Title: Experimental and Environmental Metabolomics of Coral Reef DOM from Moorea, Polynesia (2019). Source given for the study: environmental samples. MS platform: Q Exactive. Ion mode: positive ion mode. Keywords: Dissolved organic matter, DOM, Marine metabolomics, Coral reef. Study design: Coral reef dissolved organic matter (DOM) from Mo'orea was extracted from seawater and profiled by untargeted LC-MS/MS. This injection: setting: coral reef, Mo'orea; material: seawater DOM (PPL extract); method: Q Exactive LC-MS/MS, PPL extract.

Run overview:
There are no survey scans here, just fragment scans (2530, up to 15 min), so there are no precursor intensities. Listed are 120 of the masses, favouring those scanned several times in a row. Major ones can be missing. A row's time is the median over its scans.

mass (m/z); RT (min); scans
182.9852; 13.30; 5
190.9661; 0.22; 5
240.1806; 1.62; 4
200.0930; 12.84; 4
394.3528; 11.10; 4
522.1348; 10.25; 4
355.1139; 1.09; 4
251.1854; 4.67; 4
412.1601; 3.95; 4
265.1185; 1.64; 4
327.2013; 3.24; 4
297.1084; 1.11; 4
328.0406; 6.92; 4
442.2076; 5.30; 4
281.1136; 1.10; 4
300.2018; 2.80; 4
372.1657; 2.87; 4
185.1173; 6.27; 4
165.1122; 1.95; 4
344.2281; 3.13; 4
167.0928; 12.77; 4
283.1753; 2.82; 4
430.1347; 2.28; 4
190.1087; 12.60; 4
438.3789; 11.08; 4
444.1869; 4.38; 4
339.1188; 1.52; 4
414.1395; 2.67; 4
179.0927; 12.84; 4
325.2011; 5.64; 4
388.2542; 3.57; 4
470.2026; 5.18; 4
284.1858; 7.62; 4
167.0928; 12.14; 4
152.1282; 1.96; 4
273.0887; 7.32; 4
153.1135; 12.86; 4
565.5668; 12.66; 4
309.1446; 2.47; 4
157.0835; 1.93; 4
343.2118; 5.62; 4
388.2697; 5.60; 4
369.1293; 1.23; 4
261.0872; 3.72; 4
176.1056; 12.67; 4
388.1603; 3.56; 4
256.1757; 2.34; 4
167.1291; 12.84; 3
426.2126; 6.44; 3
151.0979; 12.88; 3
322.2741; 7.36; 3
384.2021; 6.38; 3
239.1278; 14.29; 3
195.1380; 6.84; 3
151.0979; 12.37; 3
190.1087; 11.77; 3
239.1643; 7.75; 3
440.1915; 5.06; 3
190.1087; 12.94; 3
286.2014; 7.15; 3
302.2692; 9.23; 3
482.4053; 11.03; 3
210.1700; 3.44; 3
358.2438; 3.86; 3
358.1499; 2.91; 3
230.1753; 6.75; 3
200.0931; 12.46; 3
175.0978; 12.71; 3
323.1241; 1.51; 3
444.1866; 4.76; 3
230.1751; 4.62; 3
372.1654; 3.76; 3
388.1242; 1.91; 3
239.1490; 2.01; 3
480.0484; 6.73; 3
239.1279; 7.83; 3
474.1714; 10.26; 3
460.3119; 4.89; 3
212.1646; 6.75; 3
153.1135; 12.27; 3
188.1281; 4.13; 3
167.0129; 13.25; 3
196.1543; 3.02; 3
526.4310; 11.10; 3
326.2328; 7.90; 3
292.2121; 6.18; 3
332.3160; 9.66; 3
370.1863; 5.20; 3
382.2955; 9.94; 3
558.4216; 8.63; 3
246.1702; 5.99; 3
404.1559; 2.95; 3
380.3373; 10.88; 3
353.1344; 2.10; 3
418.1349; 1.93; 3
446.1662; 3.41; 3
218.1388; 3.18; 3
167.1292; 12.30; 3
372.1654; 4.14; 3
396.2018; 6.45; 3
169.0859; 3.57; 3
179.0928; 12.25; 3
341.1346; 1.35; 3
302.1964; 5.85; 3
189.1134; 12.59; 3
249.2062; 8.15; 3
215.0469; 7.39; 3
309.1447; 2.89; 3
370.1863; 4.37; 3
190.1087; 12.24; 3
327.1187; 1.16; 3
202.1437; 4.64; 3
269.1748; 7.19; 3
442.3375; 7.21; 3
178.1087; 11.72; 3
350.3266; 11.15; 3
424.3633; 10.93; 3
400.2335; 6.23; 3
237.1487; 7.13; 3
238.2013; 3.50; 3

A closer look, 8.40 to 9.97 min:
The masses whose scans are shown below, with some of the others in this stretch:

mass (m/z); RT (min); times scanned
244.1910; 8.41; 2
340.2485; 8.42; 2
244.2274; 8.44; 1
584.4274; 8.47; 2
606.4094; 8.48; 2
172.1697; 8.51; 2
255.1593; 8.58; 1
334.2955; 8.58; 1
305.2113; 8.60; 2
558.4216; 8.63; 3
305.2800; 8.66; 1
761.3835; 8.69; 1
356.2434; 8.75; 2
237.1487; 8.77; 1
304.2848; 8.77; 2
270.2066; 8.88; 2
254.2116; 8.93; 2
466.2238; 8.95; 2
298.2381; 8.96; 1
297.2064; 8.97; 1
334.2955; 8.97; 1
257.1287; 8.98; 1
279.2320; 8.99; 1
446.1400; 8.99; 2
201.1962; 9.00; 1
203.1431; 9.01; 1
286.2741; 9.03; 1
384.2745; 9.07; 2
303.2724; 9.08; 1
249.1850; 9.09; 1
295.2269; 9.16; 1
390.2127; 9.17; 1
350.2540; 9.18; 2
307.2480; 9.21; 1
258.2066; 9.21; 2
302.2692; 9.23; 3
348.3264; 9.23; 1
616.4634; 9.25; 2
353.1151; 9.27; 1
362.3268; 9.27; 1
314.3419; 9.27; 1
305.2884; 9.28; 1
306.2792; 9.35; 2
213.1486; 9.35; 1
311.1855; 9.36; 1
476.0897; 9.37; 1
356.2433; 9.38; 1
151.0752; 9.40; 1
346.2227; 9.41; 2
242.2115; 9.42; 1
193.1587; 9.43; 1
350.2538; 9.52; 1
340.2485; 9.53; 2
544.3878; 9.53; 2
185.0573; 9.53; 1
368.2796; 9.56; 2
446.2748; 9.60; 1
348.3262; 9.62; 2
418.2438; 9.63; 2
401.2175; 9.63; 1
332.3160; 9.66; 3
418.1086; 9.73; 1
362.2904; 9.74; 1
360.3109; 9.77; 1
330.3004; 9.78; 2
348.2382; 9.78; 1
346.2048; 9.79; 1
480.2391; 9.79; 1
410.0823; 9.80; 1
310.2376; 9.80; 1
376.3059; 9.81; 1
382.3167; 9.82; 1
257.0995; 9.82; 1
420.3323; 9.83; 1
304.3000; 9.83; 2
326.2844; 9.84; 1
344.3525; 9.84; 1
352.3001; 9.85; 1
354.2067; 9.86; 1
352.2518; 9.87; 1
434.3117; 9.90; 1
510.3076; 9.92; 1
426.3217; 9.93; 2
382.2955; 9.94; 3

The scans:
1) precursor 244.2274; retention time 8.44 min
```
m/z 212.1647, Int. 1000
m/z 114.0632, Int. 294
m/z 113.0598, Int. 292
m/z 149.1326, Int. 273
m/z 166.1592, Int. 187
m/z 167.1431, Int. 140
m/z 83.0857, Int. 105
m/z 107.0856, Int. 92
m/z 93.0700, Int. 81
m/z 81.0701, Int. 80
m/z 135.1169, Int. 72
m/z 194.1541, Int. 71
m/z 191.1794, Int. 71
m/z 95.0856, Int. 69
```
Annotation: Ion formula C14H30NO2+; adduct and structure open. This scan alone may not settle the call. Some main peaks are unassigned, so the spectrum may be mixed.

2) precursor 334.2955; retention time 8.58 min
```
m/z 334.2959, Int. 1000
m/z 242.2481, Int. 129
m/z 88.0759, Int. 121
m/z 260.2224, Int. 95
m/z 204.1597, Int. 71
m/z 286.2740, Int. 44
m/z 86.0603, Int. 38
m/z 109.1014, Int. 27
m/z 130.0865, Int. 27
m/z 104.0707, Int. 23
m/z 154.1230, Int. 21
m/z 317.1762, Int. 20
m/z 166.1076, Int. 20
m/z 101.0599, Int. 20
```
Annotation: Ion formula probably C18H40NO4+.
Peak assignments: 86.0603: C4H8NO+; 88.0759: C4H10NO+; 101.0599: C5H9O2+; 104.0707: C4H10NO2+; 109.1014: C8H13+; 130.0865: C6H12NO2+; 154.1230: C9H16NO+; 166.1076: C6H16NO4+ loss of C12H24; 204.1597: C10H22NO3+ loss of C8H18O; 242.2481: C15H32NO+ loss of C3H8O3; 260.2224: C14H30NO3+ loss of C4H10O; 286.2740: C17H36NO2+ loss of CH4O2; 334.2959: C18H40NO4+ precursor

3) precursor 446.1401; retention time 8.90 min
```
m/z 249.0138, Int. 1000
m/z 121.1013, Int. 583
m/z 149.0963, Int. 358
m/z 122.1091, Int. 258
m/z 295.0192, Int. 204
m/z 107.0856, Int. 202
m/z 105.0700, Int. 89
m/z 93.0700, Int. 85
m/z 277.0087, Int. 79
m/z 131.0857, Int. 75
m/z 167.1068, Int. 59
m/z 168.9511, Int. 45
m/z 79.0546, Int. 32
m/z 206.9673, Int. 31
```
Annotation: Small ions: 167.1068 C10H15O2+, 149.0963 C10H13O+, 131.0857 C10H11+, 121.1013 C9H13+, 107.0856 C8H11+, 105.0700 C8H9+, 93.0700 C7H9+.

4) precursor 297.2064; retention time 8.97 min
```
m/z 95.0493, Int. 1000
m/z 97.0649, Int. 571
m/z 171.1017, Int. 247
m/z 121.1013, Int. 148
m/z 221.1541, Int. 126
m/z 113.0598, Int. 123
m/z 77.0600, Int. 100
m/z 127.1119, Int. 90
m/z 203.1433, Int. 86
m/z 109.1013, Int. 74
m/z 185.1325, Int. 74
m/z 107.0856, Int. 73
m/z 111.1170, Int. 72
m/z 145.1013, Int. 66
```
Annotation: Ion formula C17H29O4+; adduct and structure open.
Peak assignments: 77.0600: C3H9O2+; 95.0493: C6H7O+; 97.0649: C6H9O+; 107.0856: C8H11+ loss of C9H18O4; 109.1013: C8H13+ loss of C9H16O4; 111.1170: C8H15+ loss of C9H14O4; 113.0598: C6H9O2+ loss of C11H20O2; 121.1013: C9H13+ loss of C8H16O4; 127.1119: C8H15O+ loss of C9H14O3; 145.1013: C11H13+; 171.1017: C9H15O3+ loss of C8H14O; 185.1325: C14H17+; 203.1433: C14H19O+; 221.1541: C14H21O2+ loss of C3H8O2

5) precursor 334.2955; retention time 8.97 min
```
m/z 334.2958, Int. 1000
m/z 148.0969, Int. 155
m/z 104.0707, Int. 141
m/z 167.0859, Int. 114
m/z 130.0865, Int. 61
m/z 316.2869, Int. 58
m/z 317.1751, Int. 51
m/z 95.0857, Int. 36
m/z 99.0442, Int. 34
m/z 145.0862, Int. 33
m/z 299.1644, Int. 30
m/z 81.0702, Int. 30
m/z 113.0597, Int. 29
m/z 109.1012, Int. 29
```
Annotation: Ion formula C18H40NO4+; adduct and structure open.
Peak assignments: 81.0702: C6H9+; 95.0857: C7H11+; 99.0442: C5H7O2+; 104.0707: C4H10NO2+; 109.1012: C8H13+; 113.0597: C6H9O2+; 130.0865: C6H12NO2+; 145.0862: C7H13O3+; 148.0969: C6H14NO3+ loss of C12H26O; 334.2958: C18H40NO4+ precursor

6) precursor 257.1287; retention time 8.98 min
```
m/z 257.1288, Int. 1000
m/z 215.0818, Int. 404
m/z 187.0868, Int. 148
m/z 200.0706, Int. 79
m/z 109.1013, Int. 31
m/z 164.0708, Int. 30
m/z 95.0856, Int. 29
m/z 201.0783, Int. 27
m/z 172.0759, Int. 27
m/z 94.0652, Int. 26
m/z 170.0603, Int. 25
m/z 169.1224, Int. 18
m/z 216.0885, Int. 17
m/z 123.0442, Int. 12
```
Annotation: [M+H]+, C15H16N2O2, CC(C)NC1=CC(=O)C(Nc2ccccc2)=CC1=O, IPPD-Q [level 2].
Peak assignments: 94.0652: C6H8N+ loss of C9H9NO2; 123.0442: C7H7O2+ loss of C8H10N2; 164.0708: C9H10NO2+ loss of C6H7N; 170.0603: C11H8NO+ loss of C4H9NO; 172.0759: C11H10NO+ loss of C4H7NO; 187.0868: C11H11N2O+ loss of C4H6O; 200.0706: C12H10NO2+ loss of C3H7N; 215.0818: C12H11N2O2+ loss of C3H6; 257.1288: C15H17N2O2+ precursor

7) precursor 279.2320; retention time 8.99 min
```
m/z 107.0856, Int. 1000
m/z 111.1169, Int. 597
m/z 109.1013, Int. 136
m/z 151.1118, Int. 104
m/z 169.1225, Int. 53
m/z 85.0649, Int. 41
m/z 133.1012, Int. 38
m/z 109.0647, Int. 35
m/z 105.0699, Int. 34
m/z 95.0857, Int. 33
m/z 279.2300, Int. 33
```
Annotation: Ion formula C18H31O2+; adduct and structure open.
Peak assignments: 85.0649: C5H9O+ loss of C13H22O; 107.0856: C8H11+ loss of C10H20O2; 109.1013: C8H13+ loss of C10H18O2; 111.1169: C8H15+ loss of C10H16O2; 151.1118: C10H15O+ loss of C8H16O; 169.1225: C10H17O2+ loss of C8H14; 279.2300: C18H31O2+ precursor

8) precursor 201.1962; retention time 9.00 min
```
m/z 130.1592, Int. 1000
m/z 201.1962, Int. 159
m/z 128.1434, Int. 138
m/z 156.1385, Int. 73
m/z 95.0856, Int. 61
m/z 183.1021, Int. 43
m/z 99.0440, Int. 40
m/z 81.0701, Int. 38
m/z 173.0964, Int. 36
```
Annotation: Likely formula C11H24N2O ([M+H]+, ion C11H25N2O+).
Peak assignments: 95.0856: C7H11+; 128.1434: C8H18N+ loss of C3H7NO; 130.1592: C8H20N+ loss of C3H5NO; 156.1385: C9H18NO+ loss of C2H7N; 201.1962: C11H25N2O+ precursor

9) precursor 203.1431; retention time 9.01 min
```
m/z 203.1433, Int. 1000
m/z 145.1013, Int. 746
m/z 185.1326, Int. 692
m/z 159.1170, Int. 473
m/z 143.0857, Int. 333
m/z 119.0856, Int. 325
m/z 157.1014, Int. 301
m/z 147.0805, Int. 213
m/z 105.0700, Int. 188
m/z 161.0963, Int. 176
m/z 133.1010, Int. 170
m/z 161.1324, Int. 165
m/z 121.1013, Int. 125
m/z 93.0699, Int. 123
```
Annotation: Ion formula C14H19O+; adduct and structure open.
Peak assignments: 93.0699: C7H9+ loss of C7H10O; 105.0700: C8H9+ loss of C6H10O; 119.0856: C9H11+ loss of C5H8O; 121.1013: C9H13+ loss of C5H6O; 133.1010: C10H13+ loss of C4H6O; 143.0857: C11H11+ loss of C3H8O; 145.1013: C11H13+ loss of C3H6O; 147.0805: C10H11O+ loss of C4H8; 157.1014: C12H13+ loss of C2H6O; 159.1170: C12H15+ loss of C2H4O; 161.0963: C11H13O+ loss of C3H6; 161.1324: C12H17+ loss of C2H2O; 185.1326: C14H17+ loss of H2O; 203.1433: C14H19O+ precursor

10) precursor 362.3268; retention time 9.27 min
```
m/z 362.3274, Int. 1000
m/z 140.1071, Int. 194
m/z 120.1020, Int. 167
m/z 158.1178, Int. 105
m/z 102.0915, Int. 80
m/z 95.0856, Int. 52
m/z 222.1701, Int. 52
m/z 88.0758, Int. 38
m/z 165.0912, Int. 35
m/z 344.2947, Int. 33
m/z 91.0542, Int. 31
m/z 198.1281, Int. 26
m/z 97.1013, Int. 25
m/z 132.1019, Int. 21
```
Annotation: Likely formula C20H44NO4 ([M]+, ion C20H44NO4+).
Peak assignments: 88.0758: C4H10NO+; 91.0542: C7H7+; 95.0856: C7H11+; 97.1013: C7H13+; 102.0915: C5H12NO+; 120.1020: C5H14NO2+; 132.1019: C6H14NO2+; 140.1071: C8H14NO+; 158.1178: C8H16NO2+; 222.1701: C10H24NO4+ loss of C10H20; 362.3274: C20H44NO4+ precursor

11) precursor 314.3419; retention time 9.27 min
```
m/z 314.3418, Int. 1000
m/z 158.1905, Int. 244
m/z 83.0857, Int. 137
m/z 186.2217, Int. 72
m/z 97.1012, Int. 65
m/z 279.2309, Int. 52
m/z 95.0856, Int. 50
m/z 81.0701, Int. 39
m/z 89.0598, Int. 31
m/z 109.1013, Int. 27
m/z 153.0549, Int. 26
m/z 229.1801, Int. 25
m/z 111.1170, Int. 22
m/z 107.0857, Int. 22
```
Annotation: Ion formula C20H44NO+; adduct and structure open.
Peak assignments: 81.0701: C6H9+; 83.0857: C6H11+; 95.0856: C7H11+; 97.1012: C7H13+; 109.1013: C8H13+; 111.1170: C8H15+; 158.1905: C10H24N+ loss of C10H20O; 186.2217: C12H28N+ loss of C8H16O; 314.3418: C20H44NO+ precursor

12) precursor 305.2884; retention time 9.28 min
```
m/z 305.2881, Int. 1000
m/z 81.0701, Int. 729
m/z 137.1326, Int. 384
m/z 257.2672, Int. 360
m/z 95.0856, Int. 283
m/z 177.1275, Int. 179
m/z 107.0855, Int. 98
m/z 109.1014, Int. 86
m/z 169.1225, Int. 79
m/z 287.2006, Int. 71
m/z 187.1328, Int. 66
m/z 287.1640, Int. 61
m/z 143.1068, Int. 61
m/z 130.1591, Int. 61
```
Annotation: Ion formula probably C17H38NO3+. What was isolated is the M+1 isotope of that ion.

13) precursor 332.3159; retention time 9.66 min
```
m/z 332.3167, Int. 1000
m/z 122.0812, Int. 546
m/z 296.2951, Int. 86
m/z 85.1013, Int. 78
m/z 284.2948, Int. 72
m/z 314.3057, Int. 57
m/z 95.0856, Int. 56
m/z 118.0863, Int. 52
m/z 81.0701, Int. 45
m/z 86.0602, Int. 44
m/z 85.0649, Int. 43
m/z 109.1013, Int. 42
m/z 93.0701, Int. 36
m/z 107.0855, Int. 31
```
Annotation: Ion formula probably C19H42NO3+.
Peak assignments: 81.0701: C6H9+; 85.0649: C5H9O+; 85.1013: C6H13+; 86.0602: C4H8NO+; 93.0701: C7H9+; 95.0856: C7H11+; 107.0855: C8H11+; 109.1013: C8H13+; 118.0863: C5H12NO2+; 122.0812: C4H12NO3+; 284.2948: C18H38NO+ loss of CH4O2; 296.2951: C19H38NO+ loss of 2 H2O; 314.3057: C19H40NO2+ loss of H2O; 332.3167: C19H42NO3+ precursor

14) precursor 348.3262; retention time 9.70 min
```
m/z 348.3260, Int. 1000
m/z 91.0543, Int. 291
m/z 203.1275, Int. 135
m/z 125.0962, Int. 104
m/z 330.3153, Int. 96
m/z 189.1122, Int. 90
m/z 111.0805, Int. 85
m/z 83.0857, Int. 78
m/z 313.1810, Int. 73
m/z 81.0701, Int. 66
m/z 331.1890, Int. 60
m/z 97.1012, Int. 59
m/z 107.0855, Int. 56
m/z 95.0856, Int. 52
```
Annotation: Ion formula C23H42NO+; adduct and structure open.
Peak assignments: 81.0701: C6H9+; 83.0857: C6H11+; 91.0543: C7H7+; 95.0856: C7H11+; 97.1012: C7H13+; 107.0855: C8H11+; 111.0805: C7H11O+; 125.0962: C8H13O+; 330.3153: C23H40N+ loss of H2O; 348.3260: C23H42NO+ precursor

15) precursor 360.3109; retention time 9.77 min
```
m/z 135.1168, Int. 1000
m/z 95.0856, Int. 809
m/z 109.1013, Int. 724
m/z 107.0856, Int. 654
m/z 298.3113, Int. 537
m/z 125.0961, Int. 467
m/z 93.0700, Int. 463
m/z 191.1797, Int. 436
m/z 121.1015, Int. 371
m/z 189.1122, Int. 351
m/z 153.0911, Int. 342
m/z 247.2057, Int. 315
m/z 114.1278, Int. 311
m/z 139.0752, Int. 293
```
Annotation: Ion formula C20H42NO4+; adduct and structure open.
Peak assignments: 93.0700: C7H9+; 95.0856: C7H11+; 107.0856: C8H11+; 109.1013: C8H13+; 121.1015: C9H13+; 125.0961: C8H13O+; 135.1168: C10H15+; 139.0752: C8H11O2+; 153.0911: C9H13O2+; 189.1122: C9H17O4+ loss of C11H25N; 191.1797: C14H23+; 247.2057: C17H27O+; 298.3113: C19H40NO+ loss of CH2O3

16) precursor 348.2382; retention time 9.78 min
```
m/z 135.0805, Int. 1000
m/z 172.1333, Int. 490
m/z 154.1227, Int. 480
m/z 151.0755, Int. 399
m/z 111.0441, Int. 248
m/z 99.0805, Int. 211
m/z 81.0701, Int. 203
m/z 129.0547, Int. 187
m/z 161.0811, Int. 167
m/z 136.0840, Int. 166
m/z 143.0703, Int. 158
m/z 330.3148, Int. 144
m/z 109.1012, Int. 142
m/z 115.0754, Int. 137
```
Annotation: Ion formula probably C17H34NO6+.
Peak assignments: 81.0701: C6H9+; 99.0805: C6H11O+; 109.1012: C8H13+; 111.0441: C6H7O2+; 115.0754: C6H11O2+; 129.0547: C6H9O3+; 135.0805: C9H11O+; 143.0703: C7H11O3+; 151.0755: C9H11O2+; 154.1227: C9H16NO+ loss of C8H18O5; 161.0811: C7H13O4+ loss of C10H21NO2; 172.1333: C9H18NO2+ loss of C8H16O4

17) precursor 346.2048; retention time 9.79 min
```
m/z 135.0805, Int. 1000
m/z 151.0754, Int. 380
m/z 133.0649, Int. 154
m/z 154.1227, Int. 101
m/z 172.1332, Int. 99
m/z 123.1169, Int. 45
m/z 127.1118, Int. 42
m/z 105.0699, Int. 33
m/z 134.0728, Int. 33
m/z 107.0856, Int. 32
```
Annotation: Formula C17H31NO4S ([M+H]+), rings plus double bonds: 3. No structure assigned.
Peak assignments: 123.1169: C9H15+; 127.1118: C8H15O+; 133.0649: C9H9O+; 135.0805: C9H11O+; 151.0754: C9H11O2+; 154.1227: C9H16NO+ loss of C8H16O3S; 172.1332: C9H18NO2+ loss of C8H14O2S

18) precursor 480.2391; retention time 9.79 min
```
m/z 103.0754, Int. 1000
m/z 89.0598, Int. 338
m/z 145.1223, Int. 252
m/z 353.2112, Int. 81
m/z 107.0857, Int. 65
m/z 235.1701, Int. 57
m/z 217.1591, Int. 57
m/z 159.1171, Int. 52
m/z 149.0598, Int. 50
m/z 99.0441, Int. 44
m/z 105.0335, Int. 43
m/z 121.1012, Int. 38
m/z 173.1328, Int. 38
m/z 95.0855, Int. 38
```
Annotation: Ion formula probably C28H34NO6+. This ion alone may not settle the call.
Peak assignments: 99.0441: C5H7O2+; 103.0754: C5H11O2+; 105.0335: C7H5O+; 107.0857: C8H11+; 145.1223: C8H17O2+; 149.0598: C9H9O2+; 159.1171: C12H15+; 217.1591: C15H21O+; 235.1701: C15H23O2+; 353.2112: C23H29O3+ loss of C5H5NO3

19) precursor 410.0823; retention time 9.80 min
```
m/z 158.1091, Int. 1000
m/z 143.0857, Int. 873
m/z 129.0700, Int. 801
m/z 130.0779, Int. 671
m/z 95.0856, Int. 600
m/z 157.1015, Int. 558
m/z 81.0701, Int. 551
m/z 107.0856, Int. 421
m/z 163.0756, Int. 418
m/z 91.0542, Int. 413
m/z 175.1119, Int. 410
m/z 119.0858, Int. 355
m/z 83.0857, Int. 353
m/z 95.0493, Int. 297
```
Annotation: Small ions: 157.1015 C12H13+, 143.0857 C11H11+, 129.0700 C10H9+, 119.0858 C9H11+, 107.0856 C8H11+, 95.0856 C7H11+, 95.0493 C6H7O+, 91.0542 C7H7+, 83.0857 C6H11+, 81.0701 C6H9+. Formula candidates: C19H21ClNO5S+ 0.09.

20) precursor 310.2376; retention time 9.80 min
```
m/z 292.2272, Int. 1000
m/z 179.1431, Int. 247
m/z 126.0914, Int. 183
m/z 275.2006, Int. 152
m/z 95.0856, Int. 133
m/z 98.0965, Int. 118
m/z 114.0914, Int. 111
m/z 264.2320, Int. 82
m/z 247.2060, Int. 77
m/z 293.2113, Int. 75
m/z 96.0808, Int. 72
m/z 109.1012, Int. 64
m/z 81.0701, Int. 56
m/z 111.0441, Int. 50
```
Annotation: Ion formula C18H32NO3+; adduct and structure open.
Peak assignments: 81.0701: C6H9+; 95.0856: C7H11+; 96.0808: C6H10N+; 98.0965: C6H12N+; 109.1012: C8H13+; 111.0441: C6H7O2+ loss of C12H25NO; 114.0914: C6H12NO+ loss of C12H20O2; 126.0914: C7H12NO+ loss of C11H20O2; 179.1431: C12H19O+ loss of C6H13NO2; 247.2060: C17H27O+ loss of CH5NO2; 264.2320: C17H30NO+ loss of CH2O2; 275.2006: C18H27O2+ loss of H2O + NH3; 292.2272: C18H30NO2+ loss of H2O; 293.2113: C18H29O3+ loss of NH3

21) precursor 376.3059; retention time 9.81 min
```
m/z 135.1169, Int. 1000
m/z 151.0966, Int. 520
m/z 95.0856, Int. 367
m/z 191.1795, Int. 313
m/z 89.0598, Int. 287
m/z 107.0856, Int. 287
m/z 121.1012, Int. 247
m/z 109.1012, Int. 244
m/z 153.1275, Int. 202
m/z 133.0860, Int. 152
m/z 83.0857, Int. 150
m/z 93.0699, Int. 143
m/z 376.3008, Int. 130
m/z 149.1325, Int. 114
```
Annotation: Likely formula C20H38O5 ([M+NH4]+, ion C20H42NO5+).
Peak assignments: 83.0857: C6H11+; 93.0699: C7H9+; 95.0856: C7H11+; 107.0856: C8H11+; 109.1012: C8H13+; 121.1012: C9H13+; 135.1169: C10H15+; 149.1325: C11H17+; 151.0966: C6H15O4+; 153.1275: C10H17O+; 191.1795: C14H23+

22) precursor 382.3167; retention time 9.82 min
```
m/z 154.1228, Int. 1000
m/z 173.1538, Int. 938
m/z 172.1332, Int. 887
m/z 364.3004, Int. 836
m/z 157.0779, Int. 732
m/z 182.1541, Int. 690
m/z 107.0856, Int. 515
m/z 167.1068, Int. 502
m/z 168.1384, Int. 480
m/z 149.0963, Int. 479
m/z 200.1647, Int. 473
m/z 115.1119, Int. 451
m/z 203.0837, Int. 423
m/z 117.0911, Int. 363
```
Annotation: Small ions: 173.1538 C10H21O2+, 172.1332 C9H18NO2+, 168.1384 C10H18NO+, 167.1068 C10H15O2+, 154.1228 C9H16NO+, 149.0963 C10H13O+, 117.0911 C6H13O2+, 115.1119 C7H15O+, 107.0856 C8H11+.

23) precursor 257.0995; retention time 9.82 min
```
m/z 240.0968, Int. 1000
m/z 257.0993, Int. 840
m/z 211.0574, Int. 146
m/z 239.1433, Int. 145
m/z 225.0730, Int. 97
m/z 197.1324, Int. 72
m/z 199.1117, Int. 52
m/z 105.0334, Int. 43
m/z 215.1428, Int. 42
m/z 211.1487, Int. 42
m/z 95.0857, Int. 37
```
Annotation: Likely formula C16H16OS ([M+H]+, ion C16H17OS+).
Peak assignments: 105.0334: C7H5O+ loss of C9H12S; 197.1324: C15H17+ loss of COS; 199.1117: C14H15O+ loss of C2H2S; 211.0574: C14H11S+ loss of C2H6O; 225.0730: C15H13S+ loss of CH4O; 240.0968: C16H16S+•; 257.0993: C16H17OS+ precursor
Structure candidates for C16H16OS [M+H]+, most likely first: 3-ethyl-8-methyl-6H-benzo[c]thiochromene 5-oxide, CCc1ccc2c(c1)S(=O)Cc1cc(C)ccc1-2 (0.04); 2,9,9-trimethylthioxanthene 10-oxide, Cc1ccc2c(c1)C(C)(C)c1ccccc1S2=O (0.03); CCc1ccc2c(c1)S(=O)c1cc(CC)ccc1-2 (in silico) (0.03); other (0.90)

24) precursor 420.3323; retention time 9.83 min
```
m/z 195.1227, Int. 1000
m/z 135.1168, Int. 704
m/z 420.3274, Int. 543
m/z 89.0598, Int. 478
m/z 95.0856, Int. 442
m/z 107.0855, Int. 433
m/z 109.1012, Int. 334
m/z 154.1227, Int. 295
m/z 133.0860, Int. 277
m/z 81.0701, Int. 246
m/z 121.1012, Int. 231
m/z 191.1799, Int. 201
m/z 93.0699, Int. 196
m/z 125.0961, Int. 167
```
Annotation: Formula candidates: C22H46NO6+ 0.80. Under C22H46NO6+: assigned ions: 195.1227 C8H19O5+, 191.1799 C14H23+, 154.1227 C9H16NO+, 135.1168 C10H15+, 125.0961 C8H13O+, 121.1012 C9H13+, 109.1012 C8H13+, 107.0855 C8H11+, 95.0856 C7H11+, 93.0699 C7H9+, 81.0701 C6H9+.

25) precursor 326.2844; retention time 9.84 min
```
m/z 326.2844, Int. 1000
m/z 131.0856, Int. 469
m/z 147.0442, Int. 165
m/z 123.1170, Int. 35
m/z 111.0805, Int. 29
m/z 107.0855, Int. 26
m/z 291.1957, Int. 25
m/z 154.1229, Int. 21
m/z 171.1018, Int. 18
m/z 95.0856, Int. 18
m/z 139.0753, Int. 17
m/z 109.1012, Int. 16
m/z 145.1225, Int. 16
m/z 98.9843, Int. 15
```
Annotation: Ion formula probably C23H36N+.
Peak assignments: 107.0855: C8H11+; 123.1170: C9H15+; 131.0856: C10H11+ loss of C13H25N; 326.2844: C23H36N+ precursor

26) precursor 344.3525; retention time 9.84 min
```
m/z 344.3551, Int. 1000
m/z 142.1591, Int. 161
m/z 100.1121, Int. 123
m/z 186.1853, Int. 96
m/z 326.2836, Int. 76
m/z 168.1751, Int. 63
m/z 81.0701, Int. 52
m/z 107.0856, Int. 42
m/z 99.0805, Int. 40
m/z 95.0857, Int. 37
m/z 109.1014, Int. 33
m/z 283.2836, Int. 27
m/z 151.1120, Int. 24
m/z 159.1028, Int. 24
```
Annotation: Formula candidates: C21H46NO2+ 0.65. If right, neutral C21H45NO2, [M+H]+. Under C21H46NO2+: fragments: 186.1853 C11H24NO+, 168.1751 C11H22N+, 142.1591 C9H20N+, 109.1014 C8H13+, 107.0856 C8H11+, 100.1121 C6H14N+, 99.0805 C6H11O+, 95.0857 C7H11+, 81.0701 C6H9+.

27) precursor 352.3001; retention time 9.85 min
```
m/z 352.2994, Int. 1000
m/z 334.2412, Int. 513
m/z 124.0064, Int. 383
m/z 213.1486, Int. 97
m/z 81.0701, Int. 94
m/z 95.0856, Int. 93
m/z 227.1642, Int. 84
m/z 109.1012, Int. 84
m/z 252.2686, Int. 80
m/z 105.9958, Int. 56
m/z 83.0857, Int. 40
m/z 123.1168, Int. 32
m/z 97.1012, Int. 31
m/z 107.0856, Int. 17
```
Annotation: Small ions: 123.1168 C9H15+, 109.1012 C8H13+, 97.1012 C7H13+, 95.0856 C7H11+, 83.0857 C6H11+, 81.0701 C6H9+.

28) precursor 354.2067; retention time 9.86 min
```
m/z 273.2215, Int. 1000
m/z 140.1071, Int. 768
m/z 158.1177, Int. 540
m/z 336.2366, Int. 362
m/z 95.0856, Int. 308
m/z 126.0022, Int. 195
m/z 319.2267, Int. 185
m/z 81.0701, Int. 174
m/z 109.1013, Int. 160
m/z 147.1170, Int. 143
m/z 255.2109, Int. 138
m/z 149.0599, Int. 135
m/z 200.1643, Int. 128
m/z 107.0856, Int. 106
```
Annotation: Small ions: 158.1177 C8H16NO2+, 147.1170 C11H15+, 140.1071 C8H14NO+, 109.1013 C8H13+, 107.0856 C8H11+, 95.0856 C7H11+, 81.0701 C6H9+.

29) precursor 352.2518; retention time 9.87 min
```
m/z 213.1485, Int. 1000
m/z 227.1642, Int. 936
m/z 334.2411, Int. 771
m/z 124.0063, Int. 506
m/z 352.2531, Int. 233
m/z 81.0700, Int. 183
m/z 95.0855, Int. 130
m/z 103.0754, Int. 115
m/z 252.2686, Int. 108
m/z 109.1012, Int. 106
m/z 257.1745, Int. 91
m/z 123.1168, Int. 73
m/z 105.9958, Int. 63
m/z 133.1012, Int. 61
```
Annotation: Likely formula C17H37NO4S ([M+H]+, ion C17H38NO4S+).

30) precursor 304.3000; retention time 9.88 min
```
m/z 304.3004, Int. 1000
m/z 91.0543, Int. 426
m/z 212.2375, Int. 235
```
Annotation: Ion formula C21H38N+; adduct and structure open. Likely class: Benzene and substituted derivatives.
Peak assignments: 91.0543: C7H7+; 212.2375: C14H30N+ loss of C7H8; 304.3004: C21H38N+ precursor

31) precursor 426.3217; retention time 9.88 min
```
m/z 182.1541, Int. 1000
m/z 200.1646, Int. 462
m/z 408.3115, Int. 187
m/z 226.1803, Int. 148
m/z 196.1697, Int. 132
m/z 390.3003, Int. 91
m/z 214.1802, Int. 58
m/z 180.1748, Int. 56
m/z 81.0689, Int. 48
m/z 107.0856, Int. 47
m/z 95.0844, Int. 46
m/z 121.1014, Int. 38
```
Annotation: Ion formula C24H44NO5+; adduct and structure open.
Peak assignments: 107.0856: C8H11+; 180.1748: C12H22N+; 182.1541: C11H20NO+; 196.1697: C12H22NO+; 200.1646: C11H22NO2+; 214.1802: C12H24NO2+; 226.1803: C13H24NO2+; 390.3003: C24H40NO3+ loss of 2 H2O; 408.3115: C24H42NO4+ loss of H2O

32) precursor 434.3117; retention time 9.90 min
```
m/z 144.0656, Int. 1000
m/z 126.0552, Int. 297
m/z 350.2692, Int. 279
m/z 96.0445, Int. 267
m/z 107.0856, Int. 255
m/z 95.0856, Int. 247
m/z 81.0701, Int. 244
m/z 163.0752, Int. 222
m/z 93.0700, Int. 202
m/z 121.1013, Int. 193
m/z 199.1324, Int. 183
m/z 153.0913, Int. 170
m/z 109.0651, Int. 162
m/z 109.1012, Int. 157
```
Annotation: Likely formula C22H43NO7 ([M+H]+, ion C22H44NO7+).
Peak assignments: 81.0701: C6H9+; 93.0700: C7H9+; 95.0856: C7H11+; 96.0445: C5H6NO+; 107.0856: C8H11+; 109.0651: C7H9O+; 109.1012: C8H13+; 121.1013: C9H13+; 126.0552: C6H8NO2+; 144.0656: C6H10NO3+; 153.0913: C9H13O2+; 163.0752: C10H11O2+; 199.1324: C11H19O3+; 350.2692: C21H36NO3+

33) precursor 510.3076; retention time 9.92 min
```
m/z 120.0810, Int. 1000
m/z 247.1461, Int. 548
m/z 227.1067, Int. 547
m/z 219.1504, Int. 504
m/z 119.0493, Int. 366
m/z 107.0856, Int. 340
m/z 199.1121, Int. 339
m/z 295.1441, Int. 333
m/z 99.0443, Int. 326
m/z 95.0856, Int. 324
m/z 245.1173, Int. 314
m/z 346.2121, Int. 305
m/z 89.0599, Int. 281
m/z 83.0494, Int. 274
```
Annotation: Ion formula probably C27H44NO8+. This scan alone may not settle the call.
Peak assignments: 83.0494: C5H7O+; 95.0856: C7H11+; 99.0443: C5H7O2+; 107.0856: C8H11+; 119.0493: C8H7O+; 199.1121: C14H15O+; 227.1067: C15H15O2+; 245.1173: C15H17O3+

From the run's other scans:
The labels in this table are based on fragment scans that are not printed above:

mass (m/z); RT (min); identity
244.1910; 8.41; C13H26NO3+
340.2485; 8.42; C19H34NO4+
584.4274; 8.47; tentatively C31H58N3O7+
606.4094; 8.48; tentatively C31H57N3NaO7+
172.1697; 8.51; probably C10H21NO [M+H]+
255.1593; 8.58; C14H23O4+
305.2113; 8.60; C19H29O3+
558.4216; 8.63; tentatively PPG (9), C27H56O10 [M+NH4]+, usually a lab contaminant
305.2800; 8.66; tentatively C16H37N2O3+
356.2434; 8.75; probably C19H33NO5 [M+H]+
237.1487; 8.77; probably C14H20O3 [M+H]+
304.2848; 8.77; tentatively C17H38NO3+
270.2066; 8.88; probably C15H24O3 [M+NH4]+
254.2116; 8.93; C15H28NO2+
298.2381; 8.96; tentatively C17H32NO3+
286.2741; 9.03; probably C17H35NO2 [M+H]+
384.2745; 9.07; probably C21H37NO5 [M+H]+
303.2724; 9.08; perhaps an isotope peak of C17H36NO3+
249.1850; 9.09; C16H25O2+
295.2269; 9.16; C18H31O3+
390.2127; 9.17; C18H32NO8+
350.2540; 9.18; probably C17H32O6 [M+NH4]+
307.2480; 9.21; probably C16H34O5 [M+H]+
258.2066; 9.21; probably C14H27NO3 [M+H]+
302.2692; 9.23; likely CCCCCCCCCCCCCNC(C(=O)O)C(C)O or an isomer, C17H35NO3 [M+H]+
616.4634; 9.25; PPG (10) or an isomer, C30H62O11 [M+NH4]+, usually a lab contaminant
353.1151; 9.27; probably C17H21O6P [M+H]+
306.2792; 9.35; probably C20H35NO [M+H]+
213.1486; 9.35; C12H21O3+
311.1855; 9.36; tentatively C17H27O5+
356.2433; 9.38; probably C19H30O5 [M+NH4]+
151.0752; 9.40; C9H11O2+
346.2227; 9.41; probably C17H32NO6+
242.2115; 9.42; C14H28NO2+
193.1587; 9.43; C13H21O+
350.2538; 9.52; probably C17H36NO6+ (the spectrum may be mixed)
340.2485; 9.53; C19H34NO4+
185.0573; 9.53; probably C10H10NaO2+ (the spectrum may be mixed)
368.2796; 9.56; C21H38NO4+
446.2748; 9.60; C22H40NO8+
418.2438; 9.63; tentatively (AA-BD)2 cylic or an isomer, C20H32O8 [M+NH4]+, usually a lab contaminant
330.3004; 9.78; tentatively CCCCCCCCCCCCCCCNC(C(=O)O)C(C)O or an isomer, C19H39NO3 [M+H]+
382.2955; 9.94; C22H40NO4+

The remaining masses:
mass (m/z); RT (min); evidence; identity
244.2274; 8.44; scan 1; probably C14H30NO2+ (the spectrum may be mixed)
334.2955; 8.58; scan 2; tentatively C18H40NO4+
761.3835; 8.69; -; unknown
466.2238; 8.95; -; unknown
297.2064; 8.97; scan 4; C17H29O4+
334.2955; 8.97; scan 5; C18H40NO4+
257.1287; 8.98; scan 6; putatively IPPD-Q, C15H16N2O2 [M+H]+, usually a lab contaminant
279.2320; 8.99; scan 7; C18H31O2+
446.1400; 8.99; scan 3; unknown
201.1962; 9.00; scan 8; probably C11H24N2O [M+H]+
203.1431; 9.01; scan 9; C14H19O+
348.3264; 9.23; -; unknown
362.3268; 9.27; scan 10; probably C20H44NO4 [M]+
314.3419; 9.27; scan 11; C20H44NO+
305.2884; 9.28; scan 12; perhaps an isotope peak of C17H38NO3+
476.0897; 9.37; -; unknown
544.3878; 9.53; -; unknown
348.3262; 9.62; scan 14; C23H42NO+
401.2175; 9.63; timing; probably [M+H]+ of the molecule that gives 418.2438 (tentatively (AA-BD)2 cylic or an isomer), usually a lab contaminant
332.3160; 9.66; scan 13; tentatively C19H42NO3+
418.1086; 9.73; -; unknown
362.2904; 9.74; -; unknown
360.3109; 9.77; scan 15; C20H42NO4+
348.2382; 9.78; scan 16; tentatively C17H34NO6+
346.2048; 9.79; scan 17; probably C17H31NO4S [M+H]+
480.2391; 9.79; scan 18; tentatively C28H34NO6+
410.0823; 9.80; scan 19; unknown
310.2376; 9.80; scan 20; C18H32NO3+
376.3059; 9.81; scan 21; probably C20H38O5 [M+NH4]+
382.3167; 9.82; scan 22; unknown
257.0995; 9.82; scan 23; probably C16H16OS [M+H]+
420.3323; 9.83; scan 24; unknown
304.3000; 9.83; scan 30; C21H38N+
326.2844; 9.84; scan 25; tentatively C23H36N+
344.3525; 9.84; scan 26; unknown
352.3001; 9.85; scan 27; unknown
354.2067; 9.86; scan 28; unknown
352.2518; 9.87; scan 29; probably C17H37NO4S [M+H]+
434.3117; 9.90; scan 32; probably C22H43NO7 [M+H]+
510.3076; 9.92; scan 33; tentatively C27H44NO8+
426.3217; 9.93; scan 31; C24H44NO5+

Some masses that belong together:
- At 9.63 min, 2 masses probably come from one molecule, tentatively (AA-BD)2 cylic or an isomer (C20H32O8), usually a lab contaminant: 418.2438 [M+NH4]+ and 401.2175 [M+H]+.